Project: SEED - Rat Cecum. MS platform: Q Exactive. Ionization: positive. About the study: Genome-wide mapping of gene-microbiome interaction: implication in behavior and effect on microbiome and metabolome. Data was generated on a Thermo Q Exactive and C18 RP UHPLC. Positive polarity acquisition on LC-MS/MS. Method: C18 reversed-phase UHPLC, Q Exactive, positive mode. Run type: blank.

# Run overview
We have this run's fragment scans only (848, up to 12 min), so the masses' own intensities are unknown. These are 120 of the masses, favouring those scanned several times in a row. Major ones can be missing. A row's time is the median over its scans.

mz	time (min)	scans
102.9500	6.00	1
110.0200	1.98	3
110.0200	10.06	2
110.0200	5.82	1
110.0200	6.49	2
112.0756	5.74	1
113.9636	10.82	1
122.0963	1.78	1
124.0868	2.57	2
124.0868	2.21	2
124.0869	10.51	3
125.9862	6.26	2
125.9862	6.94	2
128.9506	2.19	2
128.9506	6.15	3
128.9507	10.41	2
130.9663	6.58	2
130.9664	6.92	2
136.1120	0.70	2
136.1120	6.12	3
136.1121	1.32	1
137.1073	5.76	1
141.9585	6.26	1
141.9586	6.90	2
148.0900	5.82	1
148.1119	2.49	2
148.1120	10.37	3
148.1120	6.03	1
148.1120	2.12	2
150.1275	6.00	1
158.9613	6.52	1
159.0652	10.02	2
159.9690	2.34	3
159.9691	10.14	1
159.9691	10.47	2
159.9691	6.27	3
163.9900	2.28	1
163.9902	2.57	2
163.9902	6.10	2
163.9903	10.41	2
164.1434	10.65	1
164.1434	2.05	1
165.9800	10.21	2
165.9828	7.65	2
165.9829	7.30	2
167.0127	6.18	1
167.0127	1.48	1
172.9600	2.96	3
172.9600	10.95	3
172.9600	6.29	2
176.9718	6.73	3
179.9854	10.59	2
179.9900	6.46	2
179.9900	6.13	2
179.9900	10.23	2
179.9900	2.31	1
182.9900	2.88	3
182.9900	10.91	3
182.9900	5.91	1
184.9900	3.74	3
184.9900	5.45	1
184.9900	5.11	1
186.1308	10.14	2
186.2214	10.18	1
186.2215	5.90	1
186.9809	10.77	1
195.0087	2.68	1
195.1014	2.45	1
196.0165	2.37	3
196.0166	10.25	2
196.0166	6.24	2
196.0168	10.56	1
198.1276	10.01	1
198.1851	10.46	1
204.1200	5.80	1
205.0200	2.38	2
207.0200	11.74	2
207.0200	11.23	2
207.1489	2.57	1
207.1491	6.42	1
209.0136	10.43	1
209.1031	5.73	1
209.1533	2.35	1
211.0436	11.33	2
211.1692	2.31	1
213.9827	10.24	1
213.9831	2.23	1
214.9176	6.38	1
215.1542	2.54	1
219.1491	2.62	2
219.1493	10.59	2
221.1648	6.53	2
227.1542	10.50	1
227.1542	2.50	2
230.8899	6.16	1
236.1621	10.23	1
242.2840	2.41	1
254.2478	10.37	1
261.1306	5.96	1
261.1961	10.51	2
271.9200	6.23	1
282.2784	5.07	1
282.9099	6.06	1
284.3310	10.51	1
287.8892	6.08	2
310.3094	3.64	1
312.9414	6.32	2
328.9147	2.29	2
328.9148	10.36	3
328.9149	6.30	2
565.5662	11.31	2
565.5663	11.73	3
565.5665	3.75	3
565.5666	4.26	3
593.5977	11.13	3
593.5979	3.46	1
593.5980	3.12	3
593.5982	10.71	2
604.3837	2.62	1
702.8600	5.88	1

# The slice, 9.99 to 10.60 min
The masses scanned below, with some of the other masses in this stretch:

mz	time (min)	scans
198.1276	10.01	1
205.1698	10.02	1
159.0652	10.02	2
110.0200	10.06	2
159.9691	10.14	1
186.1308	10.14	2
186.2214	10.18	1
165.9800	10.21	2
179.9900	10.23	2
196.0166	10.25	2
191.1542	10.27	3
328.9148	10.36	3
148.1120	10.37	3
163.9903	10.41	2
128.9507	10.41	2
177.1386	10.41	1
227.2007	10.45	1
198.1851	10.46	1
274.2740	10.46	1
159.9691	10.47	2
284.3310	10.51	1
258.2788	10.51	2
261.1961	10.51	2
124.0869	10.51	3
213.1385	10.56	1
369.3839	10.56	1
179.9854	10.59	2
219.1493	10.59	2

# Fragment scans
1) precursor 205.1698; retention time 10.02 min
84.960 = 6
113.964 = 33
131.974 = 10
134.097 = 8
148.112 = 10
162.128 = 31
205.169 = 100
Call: Best ion formula, uncertain: C13H21N2+. Another ion of the same compound would help confirm this. Estimated probability 0.68.
Peak formulas, by exact mass:
134.097 C9H12N+
148.112 C10H14N+
162.128 C11H16N+
205.169 C13H21N2+ (precursor)

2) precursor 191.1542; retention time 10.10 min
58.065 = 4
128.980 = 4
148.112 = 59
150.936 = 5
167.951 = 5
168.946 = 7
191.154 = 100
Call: C12H19N2+; most likely C12H18N2 as [M+H]+. No structure assigned. Estimated probability 0.94.
Peak formulas, by exact mass:
58.065 C3H8N+
148.112 C10H14N+
191.154 C12H19N2+ (precursor)
Candidates for C12H18N2 [M+H]+, with the chance of each:
1-(2,3-dimethylphenyl)piperazine, Cc1cccc(N2CCNCC2)c1C (0.10)
1-(2,4-dimethylphenyl)piperazine, Cc1ccc(N2CCNCC2)c(C)c1 (0.10)
1-(3,4-dimethylphenyl)piperazine, Cc1ccc(N2CCNCC2)cc1C (0.06)
something else (0.74)

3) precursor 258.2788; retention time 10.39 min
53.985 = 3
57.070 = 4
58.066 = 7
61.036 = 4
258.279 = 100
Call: The ion is C16H36NO+. Estimated probability 0.99.
Peak formulas, by exact mass:
57.070 C4H9+
58.066 C3H8N+
258.279 C16H36NO+ (precursor)

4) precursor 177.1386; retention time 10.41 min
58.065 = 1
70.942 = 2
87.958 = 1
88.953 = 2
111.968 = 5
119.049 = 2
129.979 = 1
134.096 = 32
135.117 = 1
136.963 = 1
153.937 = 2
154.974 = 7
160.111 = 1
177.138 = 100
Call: The ion is C11H17N2+. Another ion of the same compound would help confirm this. Estimated probability 0.90.
Peak formulas, by exact mass:
58.065 C3H8N+
134.096 C9H12N+
177.138 C11H17N2+ (precursor)

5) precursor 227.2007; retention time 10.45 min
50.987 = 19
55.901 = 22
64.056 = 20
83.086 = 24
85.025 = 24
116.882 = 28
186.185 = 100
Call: Best ion formula, uncertain: C14H27O2+.

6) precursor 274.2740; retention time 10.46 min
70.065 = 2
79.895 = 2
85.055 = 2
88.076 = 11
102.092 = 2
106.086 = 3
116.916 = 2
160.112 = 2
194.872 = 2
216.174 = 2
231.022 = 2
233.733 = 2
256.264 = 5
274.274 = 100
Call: Tentatively Lauryldiethanolamine, CCCCCCCCCCCCN(CCO)CCO or a related isomer (C16H35NO2, [M+H]+). Estimated probability 0.61.
Peak formulas, by exact mass:
70.065 C4H8N+
88.076 C4H10NO+
102.092 C5H12NO+
106.086 C4H12NO2+
256.264 C16H34NO+
274.274 C16H36NO2+ (precursor)

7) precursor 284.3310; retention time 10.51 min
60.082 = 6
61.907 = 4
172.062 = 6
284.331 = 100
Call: Best ion formula, uncertain: C19H42N+.

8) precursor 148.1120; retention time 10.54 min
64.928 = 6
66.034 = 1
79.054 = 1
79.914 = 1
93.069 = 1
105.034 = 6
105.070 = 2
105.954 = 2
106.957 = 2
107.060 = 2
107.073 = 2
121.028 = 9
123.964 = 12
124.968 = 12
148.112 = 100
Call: The ion is C10H14N+. May be an in-source fragment.

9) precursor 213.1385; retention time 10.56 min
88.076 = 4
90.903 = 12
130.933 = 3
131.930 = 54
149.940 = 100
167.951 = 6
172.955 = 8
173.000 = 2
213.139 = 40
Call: Reads as inorganic or metal-containing ion. Estimated probability 0.80.

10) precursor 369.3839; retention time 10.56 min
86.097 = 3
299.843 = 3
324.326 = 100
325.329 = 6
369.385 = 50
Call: Tentatively Stearamidopropyl dimethylamine, CCCCCCCCCCCCCCCCCC(=O)NCCCN(C)C or a related isomer (C23H48N2O, [M+H]+). Estimated probability 0.52. Class: Fatty Acyls.
Peak formulas, by exact mass:
324.326 C21H42NO+
369.385 C23H49N2O+ (precursor)
Candidates for C23H48N2O [M+H]+, with the chance of each:
Stearamidopropyl dimethylamine, CCCCCCCCCCCCCCCCCC(=O)NCCCN(C)C (0.46)
N-[3-(dimethylamino)propyl]-16-methylheptadecanamide, CC(C)CCCCCCCCCCCCCCC(=O)NCCCN(C)C (0.03)
something else (0.51)

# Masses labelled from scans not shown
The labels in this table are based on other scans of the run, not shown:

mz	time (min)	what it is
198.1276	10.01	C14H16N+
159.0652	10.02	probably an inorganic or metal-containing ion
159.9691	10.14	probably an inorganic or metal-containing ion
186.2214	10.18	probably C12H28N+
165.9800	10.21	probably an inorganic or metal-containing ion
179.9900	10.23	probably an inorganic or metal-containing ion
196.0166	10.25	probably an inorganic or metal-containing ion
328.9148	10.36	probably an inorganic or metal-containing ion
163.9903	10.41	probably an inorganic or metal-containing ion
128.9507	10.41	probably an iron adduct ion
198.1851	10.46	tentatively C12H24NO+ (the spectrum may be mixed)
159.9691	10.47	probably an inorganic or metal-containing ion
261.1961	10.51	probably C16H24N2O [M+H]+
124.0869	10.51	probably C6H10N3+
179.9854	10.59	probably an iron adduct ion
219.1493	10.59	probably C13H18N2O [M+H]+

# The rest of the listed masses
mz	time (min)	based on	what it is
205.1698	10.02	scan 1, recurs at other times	tentatively C13H21N2+ (perhaps background, or a peak's tail)
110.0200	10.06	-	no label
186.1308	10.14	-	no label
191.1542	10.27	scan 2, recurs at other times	probably C12H18N2 [M+H]+ (perhaps background, or a peak's tail)
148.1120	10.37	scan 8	probably C10H14N+
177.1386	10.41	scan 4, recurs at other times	probably C11H17N2+ (perhaps background, or a peak's tail)
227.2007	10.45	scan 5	tentatively C14H27O2+
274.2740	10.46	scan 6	tentatively Lauryldiethanolamine or an isomer, C16H35NO2 [M+H]+, usually a lab contaminant
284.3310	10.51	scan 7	tentatively C19H42N+
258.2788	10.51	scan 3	C16H36NO+
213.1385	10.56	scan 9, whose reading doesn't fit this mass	no label
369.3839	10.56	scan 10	tentatively Stearamidopropyl dimethylamine or an isomer, C23H48N2O [M+H]+, usually a lab contaminant